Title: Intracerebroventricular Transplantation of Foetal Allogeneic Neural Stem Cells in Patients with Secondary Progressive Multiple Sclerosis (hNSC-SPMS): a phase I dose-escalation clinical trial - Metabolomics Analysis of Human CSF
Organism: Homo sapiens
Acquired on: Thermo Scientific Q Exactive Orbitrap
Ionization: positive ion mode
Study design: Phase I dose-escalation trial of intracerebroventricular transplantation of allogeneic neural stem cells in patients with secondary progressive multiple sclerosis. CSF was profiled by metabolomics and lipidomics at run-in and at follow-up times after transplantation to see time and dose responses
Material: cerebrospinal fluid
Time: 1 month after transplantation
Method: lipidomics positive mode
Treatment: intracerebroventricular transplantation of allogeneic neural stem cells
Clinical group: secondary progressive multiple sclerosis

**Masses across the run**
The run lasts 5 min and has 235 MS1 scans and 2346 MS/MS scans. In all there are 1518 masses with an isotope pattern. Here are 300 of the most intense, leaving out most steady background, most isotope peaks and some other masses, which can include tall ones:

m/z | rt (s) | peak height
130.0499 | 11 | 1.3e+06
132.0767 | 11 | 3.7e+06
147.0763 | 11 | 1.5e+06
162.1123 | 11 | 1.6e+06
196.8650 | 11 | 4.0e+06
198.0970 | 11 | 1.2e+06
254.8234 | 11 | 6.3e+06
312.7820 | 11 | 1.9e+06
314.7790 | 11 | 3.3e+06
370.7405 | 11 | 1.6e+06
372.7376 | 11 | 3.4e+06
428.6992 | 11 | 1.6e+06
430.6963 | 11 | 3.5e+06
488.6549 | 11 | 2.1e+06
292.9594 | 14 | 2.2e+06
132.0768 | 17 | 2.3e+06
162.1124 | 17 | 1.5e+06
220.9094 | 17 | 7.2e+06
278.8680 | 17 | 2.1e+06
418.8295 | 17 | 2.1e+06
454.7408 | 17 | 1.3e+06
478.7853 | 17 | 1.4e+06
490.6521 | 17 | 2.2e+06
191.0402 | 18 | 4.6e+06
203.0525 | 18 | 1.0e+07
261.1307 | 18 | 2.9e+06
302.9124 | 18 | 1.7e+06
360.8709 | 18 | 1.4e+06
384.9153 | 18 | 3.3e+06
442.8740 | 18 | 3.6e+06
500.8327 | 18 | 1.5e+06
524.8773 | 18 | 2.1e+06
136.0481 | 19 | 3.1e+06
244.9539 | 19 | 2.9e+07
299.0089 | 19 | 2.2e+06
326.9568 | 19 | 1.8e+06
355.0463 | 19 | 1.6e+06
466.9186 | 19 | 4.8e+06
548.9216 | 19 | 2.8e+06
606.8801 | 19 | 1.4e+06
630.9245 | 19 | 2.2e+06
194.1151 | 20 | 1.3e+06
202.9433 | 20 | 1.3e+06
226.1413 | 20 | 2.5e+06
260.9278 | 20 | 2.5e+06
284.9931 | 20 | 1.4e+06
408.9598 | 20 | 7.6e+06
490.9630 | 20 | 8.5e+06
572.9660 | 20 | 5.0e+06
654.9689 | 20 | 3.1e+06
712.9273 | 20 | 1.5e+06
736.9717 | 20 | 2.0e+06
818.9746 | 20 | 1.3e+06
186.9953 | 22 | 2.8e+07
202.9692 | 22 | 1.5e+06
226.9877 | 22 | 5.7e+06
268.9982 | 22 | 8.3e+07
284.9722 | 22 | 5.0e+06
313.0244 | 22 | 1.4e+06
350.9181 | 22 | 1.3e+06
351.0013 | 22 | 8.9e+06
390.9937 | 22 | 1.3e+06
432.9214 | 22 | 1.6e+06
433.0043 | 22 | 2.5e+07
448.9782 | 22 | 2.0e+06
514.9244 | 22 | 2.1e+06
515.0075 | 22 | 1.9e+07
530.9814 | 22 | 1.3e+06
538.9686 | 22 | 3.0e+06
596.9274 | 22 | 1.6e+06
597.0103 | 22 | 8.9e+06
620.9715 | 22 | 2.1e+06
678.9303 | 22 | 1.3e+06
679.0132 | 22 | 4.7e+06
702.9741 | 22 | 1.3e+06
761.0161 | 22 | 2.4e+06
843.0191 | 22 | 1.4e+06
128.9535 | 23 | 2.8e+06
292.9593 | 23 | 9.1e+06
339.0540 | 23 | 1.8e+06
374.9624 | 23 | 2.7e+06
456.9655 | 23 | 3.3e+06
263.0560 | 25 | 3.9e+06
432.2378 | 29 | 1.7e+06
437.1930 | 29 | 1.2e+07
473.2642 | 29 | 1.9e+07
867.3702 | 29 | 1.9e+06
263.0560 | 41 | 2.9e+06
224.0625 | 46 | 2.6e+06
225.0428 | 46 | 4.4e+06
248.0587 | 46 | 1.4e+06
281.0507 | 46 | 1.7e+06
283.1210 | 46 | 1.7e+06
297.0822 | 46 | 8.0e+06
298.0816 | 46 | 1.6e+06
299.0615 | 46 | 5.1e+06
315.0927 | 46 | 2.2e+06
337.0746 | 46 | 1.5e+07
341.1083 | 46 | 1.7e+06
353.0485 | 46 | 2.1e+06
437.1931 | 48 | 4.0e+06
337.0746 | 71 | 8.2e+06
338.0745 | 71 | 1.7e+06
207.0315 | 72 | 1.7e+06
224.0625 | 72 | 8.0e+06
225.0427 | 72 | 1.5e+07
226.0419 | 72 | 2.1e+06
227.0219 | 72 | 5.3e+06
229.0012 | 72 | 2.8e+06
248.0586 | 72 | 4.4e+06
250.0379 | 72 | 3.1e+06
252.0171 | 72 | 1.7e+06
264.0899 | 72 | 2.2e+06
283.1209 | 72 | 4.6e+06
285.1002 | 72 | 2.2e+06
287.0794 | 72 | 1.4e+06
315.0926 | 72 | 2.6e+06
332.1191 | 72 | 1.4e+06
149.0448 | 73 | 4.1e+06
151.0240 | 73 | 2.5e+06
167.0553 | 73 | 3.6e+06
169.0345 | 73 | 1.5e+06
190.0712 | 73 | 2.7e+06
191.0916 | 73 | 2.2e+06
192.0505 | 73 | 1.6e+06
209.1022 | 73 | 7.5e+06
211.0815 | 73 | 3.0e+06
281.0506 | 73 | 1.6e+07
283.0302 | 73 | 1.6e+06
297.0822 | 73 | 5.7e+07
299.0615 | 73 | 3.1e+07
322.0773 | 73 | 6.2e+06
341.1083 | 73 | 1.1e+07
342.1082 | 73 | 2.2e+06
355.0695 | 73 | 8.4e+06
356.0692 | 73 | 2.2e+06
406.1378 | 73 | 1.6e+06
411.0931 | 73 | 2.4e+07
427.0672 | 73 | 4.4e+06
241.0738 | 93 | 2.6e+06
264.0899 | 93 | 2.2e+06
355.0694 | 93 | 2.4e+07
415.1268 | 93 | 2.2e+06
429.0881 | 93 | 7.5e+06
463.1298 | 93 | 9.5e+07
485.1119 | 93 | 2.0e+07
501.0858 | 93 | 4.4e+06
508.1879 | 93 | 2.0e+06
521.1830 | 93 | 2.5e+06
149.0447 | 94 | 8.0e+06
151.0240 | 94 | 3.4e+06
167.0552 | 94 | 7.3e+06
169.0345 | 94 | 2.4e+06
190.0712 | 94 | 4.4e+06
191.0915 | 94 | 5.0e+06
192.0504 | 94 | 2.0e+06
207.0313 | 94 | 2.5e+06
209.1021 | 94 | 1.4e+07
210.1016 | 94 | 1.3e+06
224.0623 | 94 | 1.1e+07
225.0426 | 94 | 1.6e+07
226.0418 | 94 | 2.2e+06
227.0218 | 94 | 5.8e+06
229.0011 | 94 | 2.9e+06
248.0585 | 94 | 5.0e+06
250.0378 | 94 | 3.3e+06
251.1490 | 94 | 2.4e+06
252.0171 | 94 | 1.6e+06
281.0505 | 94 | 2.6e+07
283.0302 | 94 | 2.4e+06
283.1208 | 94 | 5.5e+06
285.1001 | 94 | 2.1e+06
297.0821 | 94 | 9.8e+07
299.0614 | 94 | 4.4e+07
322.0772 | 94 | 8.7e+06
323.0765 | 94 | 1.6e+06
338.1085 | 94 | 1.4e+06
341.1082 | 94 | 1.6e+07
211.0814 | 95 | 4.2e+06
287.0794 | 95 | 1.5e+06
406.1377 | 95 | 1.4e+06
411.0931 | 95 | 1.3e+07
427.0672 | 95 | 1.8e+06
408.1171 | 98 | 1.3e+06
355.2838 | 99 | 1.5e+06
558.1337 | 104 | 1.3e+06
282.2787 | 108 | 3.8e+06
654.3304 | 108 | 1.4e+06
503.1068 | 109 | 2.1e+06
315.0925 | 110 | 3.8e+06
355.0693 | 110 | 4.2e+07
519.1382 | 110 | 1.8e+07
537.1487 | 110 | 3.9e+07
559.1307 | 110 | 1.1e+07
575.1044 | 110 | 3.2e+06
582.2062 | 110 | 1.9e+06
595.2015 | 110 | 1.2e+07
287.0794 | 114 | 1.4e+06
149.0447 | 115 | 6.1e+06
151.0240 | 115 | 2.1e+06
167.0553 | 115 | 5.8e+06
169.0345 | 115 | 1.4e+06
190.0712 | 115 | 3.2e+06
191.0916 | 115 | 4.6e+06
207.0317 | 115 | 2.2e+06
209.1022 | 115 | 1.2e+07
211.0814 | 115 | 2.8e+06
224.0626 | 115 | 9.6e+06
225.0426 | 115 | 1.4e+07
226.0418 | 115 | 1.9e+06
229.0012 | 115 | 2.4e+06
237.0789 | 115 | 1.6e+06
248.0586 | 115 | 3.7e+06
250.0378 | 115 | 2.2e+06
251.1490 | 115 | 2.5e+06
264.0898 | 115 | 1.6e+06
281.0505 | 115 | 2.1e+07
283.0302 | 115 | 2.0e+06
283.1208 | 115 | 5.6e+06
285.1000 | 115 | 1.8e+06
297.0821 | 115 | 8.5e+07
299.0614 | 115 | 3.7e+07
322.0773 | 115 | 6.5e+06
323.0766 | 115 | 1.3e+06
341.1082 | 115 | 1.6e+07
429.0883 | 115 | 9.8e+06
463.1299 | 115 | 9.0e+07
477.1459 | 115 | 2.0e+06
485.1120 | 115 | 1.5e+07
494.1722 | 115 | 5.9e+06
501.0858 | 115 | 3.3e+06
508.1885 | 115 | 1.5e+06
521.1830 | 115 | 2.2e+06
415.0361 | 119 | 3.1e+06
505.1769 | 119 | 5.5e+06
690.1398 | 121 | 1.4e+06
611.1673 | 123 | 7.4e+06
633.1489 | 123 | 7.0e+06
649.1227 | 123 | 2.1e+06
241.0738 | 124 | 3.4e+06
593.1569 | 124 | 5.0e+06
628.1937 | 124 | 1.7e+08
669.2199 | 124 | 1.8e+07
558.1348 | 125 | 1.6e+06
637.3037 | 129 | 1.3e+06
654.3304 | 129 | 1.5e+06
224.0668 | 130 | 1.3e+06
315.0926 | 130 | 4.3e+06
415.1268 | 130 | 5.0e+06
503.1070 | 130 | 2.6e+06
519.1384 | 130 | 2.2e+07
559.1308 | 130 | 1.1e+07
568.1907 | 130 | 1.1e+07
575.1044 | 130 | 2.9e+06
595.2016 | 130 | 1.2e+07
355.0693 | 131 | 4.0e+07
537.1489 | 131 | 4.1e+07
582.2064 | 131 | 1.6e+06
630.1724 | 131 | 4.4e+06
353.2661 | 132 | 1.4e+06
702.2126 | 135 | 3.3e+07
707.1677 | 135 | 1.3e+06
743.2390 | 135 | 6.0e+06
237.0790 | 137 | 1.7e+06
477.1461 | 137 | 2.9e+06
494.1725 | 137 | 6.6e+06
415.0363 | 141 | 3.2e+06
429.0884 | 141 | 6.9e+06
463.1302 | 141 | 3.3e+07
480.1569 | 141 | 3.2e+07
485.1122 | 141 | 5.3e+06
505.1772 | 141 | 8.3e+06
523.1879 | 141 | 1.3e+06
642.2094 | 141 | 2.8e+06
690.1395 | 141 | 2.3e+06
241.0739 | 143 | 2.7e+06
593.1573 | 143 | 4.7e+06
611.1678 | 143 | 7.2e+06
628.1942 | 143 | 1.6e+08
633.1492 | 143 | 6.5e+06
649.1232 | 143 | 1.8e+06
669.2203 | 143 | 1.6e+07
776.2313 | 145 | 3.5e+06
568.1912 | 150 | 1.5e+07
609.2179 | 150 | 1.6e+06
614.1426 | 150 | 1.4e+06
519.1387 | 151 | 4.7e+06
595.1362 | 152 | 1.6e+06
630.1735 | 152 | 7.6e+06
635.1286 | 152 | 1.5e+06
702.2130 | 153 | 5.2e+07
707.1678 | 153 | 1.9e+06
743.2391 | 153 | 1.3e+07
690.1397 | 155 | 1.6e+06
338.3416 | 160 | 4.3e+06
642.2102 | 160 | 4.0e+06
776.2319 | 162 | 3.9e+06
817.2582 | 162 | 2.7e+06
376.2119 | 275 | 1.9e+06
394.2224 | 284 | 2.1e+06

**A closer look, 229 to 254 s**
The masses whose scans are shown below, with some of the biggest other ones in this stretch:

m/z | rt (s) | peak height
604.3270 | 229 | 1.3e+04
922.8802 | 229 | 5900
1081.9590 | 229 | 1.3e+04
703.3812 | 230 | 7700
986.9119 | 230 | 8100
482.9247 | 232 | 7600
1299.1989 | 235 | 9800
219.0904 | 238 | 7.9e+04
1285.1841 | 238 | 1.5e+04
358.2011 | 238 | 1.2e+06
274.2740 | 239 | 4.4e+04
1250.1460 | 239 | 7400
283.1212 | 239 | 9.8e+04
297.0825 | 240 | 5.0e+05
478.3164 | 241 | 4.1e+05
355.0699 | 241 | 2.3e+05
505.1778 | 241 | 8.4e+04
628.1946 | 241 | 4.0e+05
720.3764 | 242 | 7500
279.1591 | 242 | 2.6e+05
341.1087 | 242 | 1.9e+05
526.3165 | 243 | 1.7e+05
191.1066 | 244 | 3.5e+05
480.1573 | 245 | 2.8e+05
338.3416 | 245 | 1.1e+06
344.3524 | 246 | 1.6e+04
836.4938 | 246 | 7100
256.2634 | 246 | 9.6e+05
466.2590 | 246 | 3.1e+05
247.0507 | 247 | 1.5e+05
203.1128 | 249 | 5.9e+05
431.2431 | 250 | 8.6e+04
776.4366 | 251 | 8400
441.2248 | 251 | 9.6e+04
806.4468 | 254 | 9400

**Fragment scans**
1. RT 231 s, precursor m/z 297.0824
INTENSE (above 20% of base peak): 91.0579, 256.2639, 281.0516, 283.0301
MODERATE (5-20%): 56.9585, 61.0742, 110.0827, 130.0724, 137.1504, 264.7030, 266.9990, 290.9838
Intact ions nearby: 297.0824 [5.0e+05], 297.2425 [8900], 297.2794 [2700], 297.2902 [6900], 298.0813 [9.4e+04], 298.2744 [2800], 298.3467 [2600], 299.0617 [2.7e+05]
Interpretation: Likely metal adduct ion. (p = 0.76)

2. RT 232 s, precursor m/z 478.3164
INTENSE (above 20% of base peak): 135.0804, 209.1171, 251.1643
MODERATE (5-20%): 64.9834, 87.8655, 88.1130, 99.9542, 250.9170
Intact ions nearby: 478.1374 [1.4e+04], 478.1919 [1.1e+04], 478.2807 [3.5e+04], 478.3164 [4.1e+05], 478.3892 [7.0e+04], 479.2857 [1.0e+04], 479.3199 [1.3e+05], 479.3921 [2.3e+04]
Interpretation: [M+NH4]+ of C27H40O6; a weak lead is CC(C)OCC(O)COc1ccc(C(C)(C)c2ccc(OCC(O)COC(C)C)cc2)cc1 or something close to it. (p = 0.51). Likely class: Benzene and substituted derivatives.
Peak assignments:
  135.0804 C9H11O+
  209.1171 C12H17O3+
  251.1643 C15H23O3+
Candidates for C27H40O6 [M+NH4]+, with the chance of each:
  41% CC(C)OCC(O)COc1ccc(C(C)(C)c2ccc(OCC(O)COC(C)C)cc2)cc1
  59% none of these

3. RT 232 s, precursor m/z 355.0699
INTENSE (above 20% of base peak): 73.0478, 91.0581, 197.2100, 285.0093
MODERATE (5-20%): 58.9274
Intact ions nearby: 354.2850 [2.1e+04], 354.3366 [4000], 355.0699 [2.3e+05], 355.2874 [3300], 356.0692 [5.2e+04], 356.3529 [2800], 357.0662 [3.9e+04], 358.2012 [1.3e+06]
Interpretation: Likely siloxane background ion. A better scan would help confirm this. (p = 0.93)

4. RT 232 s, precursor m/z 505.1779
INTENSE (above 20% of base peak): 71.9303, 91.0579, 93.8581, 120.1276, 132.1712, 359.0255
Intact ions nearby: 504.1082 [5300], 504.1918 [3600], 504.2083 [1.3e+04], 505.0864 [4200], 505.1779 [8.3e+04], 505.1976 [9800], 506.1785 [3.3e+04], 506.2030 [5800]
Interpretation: Likely siloxane background ion. A better scan would help confirm this. (p = 0.93)

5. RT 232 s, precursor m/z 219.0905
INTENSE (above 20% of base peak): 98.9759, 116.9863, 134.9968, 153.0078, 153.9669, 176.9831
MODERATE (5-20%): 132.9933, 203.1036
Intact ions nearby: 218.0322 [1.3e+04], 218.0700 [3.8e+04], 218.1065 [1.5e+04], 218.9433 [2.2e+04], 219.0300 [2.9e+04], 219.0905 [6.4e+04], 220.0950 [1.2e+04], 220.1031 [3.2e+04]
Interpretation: Probably not a sample metabolite as such: calcium adduct ion, CaC8H19O4+. (p = 0.91) The spectrum may be mixed.

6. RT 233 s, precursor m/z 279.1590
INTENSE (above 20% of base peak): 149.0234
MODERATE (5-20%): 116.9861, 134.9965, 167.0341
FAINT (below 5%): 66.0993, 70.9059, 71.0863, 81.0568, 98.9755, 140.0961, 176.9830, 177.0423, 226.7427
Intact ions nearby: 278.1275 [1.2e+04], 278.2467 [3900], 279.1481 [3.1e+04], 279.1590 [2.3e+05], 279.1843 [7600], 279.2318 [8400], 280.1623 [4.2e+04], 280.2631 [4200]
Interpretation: [M+H]+ of C16H22O4; best candidate, uncertain: MEHP, CCCCC(CC)COC(=O)c1ccccc1C(=O)O. (p = 0.54). Likely class: Benzene and substituted derivatives.
Peak assignments:
  71.0863 C5H11+
  149.0234 C8H5O3+ loss of C8H18O
  167.0341 C8H7O4+ loss of C8H16
Candidates for C16H22O4 [M+H]+, with the chance of each:
  54% MEHP, CCCCC(CC)COC(=O)c1ccccc1C(=O)O
  8% Dibutyl phthalate, CCCCOC(=O)c1ccccc1C(=O)OCCCC
  6% Octyl hydrogen phthalate, CCCCCCCCOC(=O)c1ccccc1C(=O)O
  4% Diisobutyl phthalate, CC(C)COC(=O)c1ccccc1C(=O)OCC(C)C
  28% none of these

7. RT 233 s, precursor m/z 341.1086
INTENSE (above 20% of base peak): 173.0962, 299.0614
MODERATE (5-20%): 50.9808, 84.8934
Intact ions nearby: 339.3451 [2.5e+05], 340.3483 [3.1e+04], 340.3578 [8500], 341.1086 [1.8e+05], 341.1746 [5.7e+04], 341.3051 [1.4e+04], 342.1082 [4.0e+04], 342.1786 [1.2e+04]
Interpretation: Likely siloxane background ion. (p = 0.95)

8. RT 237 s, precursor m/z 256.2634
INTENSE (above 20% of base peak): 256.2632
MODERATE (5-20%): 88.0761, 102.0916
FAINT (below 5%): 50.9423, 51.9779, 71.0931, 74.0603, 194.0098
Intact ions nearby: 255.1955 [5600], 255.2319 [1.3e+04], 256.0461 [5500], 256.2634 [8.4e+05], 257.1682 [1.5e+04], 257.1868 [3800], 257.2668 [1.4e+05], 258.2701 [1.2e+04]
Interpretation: [M+H]+ of C16H33NO; a weak lead is Palmitamide, CCCCCCCCCCCCCCCC(N)=O or something close to it. (p = 0.52).
Peak assignments:
  74.0603 C3H8NO+ loss of C13H26
  88.0761 C4H10NO+ loss of C12H24
  102.0916 C5H12NO+ loss of C11H22
  256.2632 C16H34NO+ precursor

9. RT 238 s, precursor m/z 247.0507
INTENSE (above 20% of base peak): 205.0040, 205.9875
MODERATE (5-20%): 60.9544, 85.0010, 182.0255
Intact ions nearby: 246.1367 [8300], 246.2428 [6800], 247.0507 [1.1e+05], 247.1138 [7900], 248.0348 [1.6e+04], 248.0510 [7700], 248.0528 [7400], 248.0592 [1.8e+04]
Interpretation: Likely inorganic or metal-containing ion. A better scan would help confirm this. (p = 0.78)

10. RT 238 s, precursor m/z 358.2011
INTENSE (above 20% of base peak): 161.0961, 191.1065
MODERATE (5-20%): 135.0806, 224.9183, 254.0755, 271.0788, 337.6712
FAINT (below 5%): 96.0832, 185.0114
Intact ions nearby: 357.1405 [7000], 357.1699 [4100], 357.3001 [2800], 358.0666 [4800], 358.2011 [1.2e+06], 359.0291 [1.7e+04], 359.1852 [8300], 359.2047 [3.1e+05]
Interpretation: [M+NH4]+ of C21H24O4, probably Bisphenol A diglycidyl ether, CC(C)(c1ccc(OCC2CO2)cc1)c1ccc(OCC2CO2)cc1. (p = 0.88). Likely class: Benzene and substituted derivatives.
Peak assignments:
  135.0806 C9H11O+
  161.0961 C11H13O+ loss of C10H15NO3
  191.1065 C12H15O2+ from *C(C)(C)c1ccc(OCC2CO2)cc1
Candidates for C21H24O4 [M+NH4]+, with the chance of each:
  88% Bisphenol A diglycidyl ether, CC(C)(c1ccc(OCC2CO2)cc1)c1ccc(OCC2CO2)cc1
  12% none of these

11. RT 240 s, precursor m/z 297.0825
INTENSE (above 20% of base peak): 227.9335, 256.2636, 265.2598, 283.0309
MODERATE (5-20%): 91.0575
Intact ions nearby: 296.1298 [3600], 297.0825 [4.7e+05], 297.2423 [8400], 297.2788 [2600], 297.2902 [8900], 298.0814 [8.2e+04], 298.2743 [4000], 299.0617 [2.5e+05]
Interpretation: Likely metal adduct ion. A better scan would help confirm this. (p = 0.75)

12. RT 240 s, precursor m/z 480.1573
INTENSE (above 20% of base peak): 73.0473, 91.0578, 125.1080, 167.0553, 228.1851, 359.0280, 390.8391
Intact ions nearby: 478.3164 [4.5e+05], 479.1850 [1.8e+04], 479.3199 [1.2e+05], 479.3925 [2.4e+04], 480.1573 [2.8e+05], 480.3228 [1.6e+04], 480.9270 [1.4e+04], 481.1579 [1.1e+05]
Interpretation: Likely siloxane background ion. (p = 0.95)

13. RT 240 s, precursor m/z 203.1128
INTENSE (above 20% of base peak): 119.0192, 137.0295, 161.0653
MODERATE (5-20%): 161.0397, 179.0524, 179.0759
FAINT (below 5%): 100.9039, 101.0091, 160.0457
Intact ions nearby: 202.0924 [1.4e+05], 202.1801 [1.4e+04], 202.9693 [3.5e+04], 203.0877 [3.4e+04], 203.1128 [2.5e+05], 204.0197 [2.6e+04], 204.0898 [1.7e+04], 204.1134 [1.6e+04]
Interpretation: Probably not a sample metabolite as such: magnesium adduct ion, MgC8H19O4+. (p = 0.80)

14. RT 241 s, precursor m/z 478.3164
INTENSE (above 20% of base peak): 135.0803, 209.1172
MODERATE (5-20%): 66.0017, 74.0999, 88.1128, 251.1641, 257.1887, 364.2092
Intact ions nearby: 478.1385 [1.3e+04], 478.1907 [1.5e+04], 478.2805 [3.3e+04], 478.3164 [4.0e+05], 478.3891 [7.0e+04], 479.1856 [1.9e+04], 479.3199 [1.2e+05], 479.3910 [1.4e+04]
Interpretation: [M+NH4]+ of C27H40O6; a weak lead is CC(C)OCC(O)COc1ccc(C(C)(C)c2ccc(OCC(O)COC(C)C)cc2)cc1 or something close to it. (p = 0.51). Likely class: Benzene and substituted derivatives.
Peak assignments:
  135.0803 C9H11O+
  209.1172 C12H17O3+
  251.1641 C15H23O3+
Candidates for C27H40O6 [M+NH4]+, with the chance of each:
  41% CC(C)OCC(O)COc1ccc(C(C)(C)c2ccc(OCC(O)COC(C)C)cc2)cc1
  59% none of these

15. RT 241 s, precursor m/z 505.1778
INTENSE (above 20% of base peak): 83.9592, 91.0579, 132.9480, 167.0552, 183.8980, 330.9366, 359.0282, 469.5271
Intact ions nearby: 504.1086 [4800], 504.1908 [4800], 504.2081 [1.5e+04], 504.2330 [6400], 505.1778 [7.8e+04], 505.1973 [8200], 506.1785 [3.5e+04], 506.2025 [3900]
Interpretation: Likely siloxane background ion. A better scan would help confirm this. (p = 0.93)

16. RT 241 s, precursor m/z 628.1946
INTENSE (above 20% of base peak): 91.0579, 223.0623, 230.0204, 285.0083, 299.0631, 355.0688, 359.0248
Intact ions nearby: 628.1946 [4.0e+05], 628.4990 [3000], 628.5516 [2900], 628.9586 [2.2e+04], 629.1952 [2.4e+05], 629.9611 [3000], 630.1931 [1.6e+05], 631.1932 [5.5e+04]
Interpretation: Likely siloxane background ion. (p = 0.95)

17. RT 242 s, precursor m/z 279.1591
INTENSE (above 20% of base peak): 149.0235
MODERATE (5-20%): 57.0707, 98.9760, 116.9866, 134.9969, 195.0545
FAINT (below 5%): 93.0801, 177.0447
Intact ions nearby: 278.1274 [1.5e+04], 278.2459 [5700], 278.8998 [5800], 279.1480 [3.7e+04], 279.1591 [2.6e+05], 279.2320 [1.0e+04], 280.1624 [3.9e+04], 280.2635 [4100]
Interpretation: [M+H]+ of C16H22O4; best candidate, uncertain: MEHP, CCCCC(CC)COC(=O)c1ccccc1C(=O)O. (p = 0.55). Likely class: Benzene and substituted derivatives.
Peak assignments:
  57.0707 C4H9+
  149.0235 C8H5O3+ loss of C8H18O
Candidates for C16H22O4 [M+H]+, with the chance of each:
  55% MEHP, CCCCC(CC)COC(=O)c1ccccc1C(=O)O
  8% Dibutyl phthalate, CCCCOC(=O)c1ccccc1C(=O)OCCCC
  6% Octyl hydrogen phthalate, CCCCCCCCOC(=O)c1ccccc1C(=O)O
  4% Diisobutyl phthalate, CC(C)COC(=O)c1ccccc1C(=O)OCC(C)C
  27% none of these

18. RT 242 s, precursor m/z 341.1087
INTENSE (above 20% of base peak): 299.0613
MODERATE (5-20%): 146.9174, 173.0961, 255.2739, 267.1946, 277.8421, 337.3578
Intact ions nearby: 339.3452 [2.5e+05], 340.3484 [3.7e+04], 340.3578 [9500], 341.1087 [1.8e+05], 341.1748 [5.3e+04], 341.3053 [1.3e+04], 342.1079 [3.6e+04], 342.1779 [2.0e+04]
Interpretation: Likely siloxane background ion. A better scan would help confirm this. (p = 0.93)

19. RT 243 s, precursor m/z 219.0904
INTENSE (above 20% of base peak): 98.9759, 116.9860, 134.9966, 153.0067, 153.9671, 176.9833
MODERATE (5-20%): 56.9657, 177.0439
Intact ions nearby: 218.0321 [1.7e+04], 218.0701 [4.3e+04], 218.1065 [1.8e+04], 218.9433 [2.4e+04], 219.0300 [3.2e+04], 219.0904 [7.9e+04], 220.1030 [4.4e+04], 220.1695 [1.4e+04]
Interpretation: Probably not a sample metabolite as such: calcium adduct ion, CaC8H19O4+. (p = 0.91) The spectrum may be mixed.

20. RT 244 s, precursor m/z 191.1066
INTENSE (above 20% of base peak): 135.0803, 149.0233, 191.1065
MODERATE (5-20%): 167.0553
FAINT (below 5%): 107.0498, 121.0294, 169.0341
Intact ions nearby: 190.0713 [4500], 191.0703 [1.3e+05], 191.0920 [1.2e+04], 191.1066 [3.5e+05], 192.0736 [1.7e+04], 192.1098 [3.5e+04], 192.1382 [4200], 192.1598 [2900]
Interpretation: The ion is C12H15O2+. This ion alone may not settle the call. Some main peaks are unassigned, so the spectrum may be mixed.

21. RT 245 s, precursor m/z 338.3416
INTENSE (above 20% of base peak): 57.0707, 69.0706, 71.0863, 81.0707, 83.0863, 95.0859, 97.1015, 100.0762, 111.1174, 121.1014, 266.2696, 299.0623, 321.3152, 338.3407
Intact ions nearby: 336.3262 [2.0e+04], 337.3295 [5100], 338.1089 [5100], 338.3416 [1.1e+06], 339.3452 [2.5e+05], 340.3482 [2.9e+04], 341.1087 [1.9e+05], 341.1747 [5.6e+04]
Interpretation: Neutral losses: NH3 to 321.3152.

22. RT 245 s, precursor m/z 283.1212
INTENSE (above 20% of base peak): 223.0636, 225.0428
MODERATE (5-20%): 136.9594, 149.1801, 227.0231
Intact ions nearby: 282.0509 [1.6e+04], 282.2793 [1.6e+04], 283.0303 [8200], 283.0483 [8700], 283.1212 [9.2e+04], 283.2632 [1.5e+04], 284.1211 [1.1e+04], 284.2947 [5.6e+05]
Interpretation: Likely siloxane background ion. (p = 0.95)

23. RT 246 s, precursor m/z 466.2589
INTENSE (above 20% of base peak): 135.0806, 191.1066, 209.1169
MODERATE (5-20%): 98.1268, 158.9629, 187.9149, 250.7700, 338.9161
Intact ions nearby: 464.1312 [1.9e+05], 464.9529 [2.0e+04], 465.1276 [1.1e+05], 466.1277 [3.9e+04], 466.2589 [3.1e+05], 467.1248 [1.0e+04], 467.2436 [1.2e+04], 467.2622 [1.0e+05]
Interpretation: Tentative composition C28H36NO5+. A better scan would help confirm this.

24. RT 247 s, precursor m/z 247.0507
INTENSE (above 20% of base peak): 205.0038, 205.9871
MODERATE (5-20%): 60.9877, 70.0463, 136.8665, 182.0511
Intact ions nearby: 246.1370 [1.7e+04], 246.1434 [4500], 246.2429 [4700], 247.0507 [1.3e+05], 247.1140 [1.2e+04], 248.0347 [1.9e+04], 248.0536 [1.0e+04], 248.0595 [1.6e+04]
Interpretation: Likely metal adduct ion. (p = 0.59)

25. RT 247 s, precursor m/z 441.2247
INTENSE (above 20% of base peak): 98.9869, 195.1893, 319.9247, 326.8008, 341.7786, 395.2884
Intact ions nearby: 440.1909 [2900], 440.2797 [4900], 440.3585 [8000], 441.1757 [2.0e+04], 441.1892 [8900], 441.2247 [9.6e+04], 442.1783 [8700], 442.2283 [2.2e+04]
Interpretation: Tentative composition C24H34NaO6+. A better scan would help confirm this. Some main peaks are unassigned, so the spectrum may be mixed.

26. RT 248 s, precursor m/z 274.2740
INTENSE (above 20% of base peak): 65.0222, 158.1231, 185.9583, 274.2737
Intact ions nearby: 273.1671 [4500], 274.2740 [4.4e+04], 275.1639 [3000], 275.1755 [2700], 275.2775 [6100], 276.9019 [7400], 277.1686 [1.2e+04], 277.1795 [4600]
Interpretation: Tentative composition C16H36NO2+. Some main peaks are unassigned, so the spectrum may be mixed.

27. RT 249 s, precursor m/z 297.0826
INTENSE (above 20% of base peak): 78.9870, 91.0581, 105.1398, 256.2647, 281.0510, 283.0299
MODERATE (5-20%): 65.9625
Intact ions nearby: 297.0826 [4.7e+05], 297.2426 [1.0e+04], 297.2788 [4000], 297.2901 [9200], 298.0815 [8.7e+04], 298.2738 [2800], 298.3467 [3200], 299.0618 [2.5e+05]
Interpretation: Likely metal adduct ion. (p = 0.76)

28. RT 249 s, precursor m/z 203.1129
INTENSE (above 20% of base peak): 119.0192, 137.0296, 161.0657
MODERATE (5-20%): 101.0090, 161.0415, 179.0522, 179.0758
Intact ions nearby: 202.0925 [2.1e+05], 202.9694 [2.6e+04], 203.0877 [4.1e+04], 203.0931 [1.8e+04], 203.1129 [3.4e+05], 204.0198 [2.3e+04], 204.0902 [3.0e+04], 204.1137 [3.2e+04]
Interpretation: Probably not a sample metabolite as such: magnesium adduct ion, MgC8H19O4+. (p = 0.80)

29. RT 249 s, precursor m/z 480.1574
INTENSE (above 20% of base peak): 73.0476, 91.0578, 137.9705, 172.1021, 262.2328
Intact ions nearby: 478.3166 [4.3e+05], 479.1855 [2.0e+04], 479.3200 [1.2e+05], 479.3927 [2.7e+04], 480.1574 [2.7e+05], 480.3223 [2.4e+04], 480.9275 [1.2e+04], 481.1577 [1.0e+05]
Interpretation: Likely siloxane background ion. A better scan would help confirm this. (p = 0.93)

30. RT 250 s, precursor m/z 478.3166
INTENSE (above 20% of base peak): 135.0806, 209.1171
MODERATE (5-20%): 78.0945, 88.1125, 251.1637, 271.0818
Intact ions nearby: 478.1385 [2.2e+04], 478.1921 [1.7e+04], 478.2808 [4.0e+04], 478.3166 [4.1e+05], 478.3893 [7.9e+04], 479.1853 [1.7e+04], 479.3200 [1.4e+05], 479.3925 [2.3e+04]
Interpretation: [M+NH4]+ of C27H40O6; a weak lead is CC(C)OCC(O)COc1ccc(C(C)(C)c2ccc(OCC(O)COC(C)C)cc2)cc1 or something close to it. (p = 0.51). Likely class: Benzene and substituted derivatives.
Peak assignments:
  135.0806 C9H11O+
  209.1171 C12H17O3+
Candidates for C27H40O6 [M+NH4]+, with the chance of each:
  41% CC(C)OCC(O)COc1ccc(C(C)(C)c2ccc(OCC(O)COC(C)C)cc2)cc1
  59% none of these

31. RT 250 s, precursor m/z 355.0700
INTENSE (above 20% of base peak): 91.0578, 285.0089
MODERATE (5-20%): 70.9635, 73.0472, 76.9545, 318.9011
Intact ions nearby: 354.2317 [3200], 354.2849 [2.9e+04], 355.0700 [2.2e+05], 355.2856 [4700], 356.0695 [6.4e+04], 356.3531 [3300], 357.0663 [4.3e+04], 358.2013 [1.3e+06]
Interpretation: Likely siloxane background ion. (p = 0.95)

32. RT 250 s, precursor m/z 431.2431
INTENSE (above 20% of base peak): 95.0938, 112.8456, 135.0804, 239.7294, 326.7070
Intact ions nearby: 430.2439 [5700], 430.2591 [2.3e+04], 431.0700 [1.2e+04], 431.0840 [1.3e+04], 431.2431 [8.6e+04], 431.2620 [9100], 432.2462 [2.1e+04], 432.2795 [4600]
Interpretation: Tentative composition C25H35O6+. A better scan would help confirm this. Some main peaks are unassigned, so the spectrum may be mixed.

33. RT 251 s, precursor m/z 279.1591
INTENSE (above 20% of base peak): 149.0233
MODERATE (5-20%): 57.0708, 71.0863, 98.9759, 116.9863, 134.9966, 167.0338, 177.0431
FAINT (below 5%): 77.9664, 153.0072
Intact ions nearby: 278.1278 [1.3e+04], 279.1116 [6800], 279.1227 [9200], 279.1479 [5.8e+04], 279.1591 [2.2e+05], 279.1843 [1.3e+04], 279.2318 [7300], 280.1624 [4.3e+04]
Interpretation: [M+H]+ of C16H22O4; best candidate, uncertain: MEHP, CCCCC(CC)COC(=O)c1ccccc1C(=O)O. (p = 0.55). Likely class: Benzene and substituted derivatives.
Peak assignments:
  57.0708 C4H9+
  71.0863 C5H11+
  149.0233 C8H5O3+ loss of C8H18O
  167.0338 C8H7O4+ loss of C8H16
Candidates for C16H22O4 [M+H]+, with the chance of each:
  55% MEHP, CCCCC(CC)COC(=O)c1ccccc1C(=O)O
  8% Dibutyl phthalate, CCCCOC(=O)c1ccccc1C(=O)OCCCC
  6% Octyl hydrogen phthalate, CCCCCCCCOC(=O)c1ccccc1C(=O)O
  4% Diisobutyl phthalate, CC(C)COC(=O)c1ccccc1C(=O)OCC(C)C
  27% none of these

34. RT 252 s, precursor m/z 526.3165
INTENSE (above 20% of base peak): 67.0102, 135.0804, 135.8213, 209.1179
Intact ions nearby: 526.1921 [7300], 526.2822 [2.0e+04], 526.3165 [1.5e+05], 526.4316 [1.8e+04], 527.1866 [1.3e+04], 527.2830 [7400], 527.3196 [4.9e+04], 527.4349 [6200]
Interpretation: Likely formula C31H40O6 ([M+NH4]+, ion C31H44NO6+). (p = 0.87). Likely class: Benzene and substituted derivatives. A better scan would help confirm this.
Peak assignments:
  135.0804 C9H11O+
  209.1179 C12H17O3+
Candidates for C31H40O6 [M+NH4]+, with the chance of each:
  17% CC(C)OCC(O)COc1ccc(C(C)(C)c2ccc(OCC(O)COCc3ccccc3)cc2)cc1 (in silico)
  83% none of these

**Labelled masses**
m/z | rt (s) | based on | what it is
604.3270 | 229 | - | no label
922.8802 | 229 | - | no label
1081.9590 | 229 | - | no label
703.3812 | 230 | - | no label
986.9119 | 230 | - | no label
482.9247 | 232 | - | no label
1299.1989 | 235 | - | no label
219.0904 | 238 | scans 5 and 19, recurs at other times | probably a calcium adduct ion (perhaps background, or a peak's tail)
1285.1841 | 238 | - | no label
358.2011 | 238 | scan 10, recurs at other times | likely Bisphenol A diglycidyl ether, C21H24O4 [M+NH4]+, usually a lab contaminant (perhaps background, or a peak's tail)
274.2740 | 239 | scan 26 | tentatively C16H36NO2+ (the spectrum may be mixed)
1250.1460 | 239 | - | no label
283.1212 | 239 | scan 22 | probably a siloxane background ion
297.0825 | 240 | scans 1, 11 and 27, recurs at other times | probably a metal adduct ion (perhaps background, or a peak's tail)
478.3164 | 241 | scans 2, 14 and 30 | tentatively CC(C)OCC(O)COc1ccc(C(C)(C)c2ccc(OCC(O)COC(C)C)cc2)cc1 or an isomer, C27H40O6 [M+NH4]+, usually a lab contaminant
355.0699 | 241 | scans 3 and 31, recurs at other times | probably a siloxane background ion (perhaps background, or a peak's tail)
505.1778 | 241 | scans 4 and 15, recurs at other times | probably a siloxane background ion (perhaps background, or a peak's tail)
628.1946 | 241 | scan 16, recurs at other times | probably a siloxane background ion (perhaps background, or a peak's tail)
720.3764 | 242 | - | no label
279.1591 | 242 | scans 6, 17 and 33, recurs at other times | tentatively MEHP, C16H22O4 [M+H]+, usually a lab contaminant (perhaps background, or a peak's tail)
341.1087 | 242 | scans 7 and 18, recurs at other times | probably a siloxane background ion (perhaps background, or a peak's tail)
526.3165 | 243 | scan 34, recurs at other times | probably C31H40O6 [M+NH4]+ (perhaps background, or a peak's tail)
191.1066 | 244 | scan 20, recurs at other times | probably C12H15O2+ (the spectrum may be mixed) (perhaps background, or a peak's tail)
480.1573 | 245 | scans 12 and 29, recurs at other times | probably a siloxane background ion (perhaps background, or a peak's tail)
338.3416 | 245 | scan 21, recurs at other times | no label (perhaps background, or a peak's tail)
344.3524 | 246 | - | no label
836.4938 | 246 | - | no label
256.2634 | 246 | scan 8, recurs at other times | tentatively Palmitamide or an isomer, C16H33NO [M+H]+, usually a lab contaminant (perhaps background, or a peak's tail)
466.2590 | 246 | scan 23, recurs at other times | tentatively C28H36NO5+ (perhaps background, or a peak's tail)
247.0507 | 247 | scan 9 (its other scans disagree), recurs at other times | probably an inorganic or metal-containing ion (perhaps background, or a peak's tail)
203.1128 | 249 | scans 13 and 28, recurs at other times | probably a magnesium adduct ion (perhaps background, or a peak's tail)
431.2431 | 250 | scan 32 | tentatively C25H35O6+ (the spectrum may be mixed)
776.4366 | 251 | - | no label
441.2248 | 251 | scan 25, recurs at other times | tentatively C24H34NaO6+ (the spectrum may be mixed) (perhaps background, or a peak's tail)
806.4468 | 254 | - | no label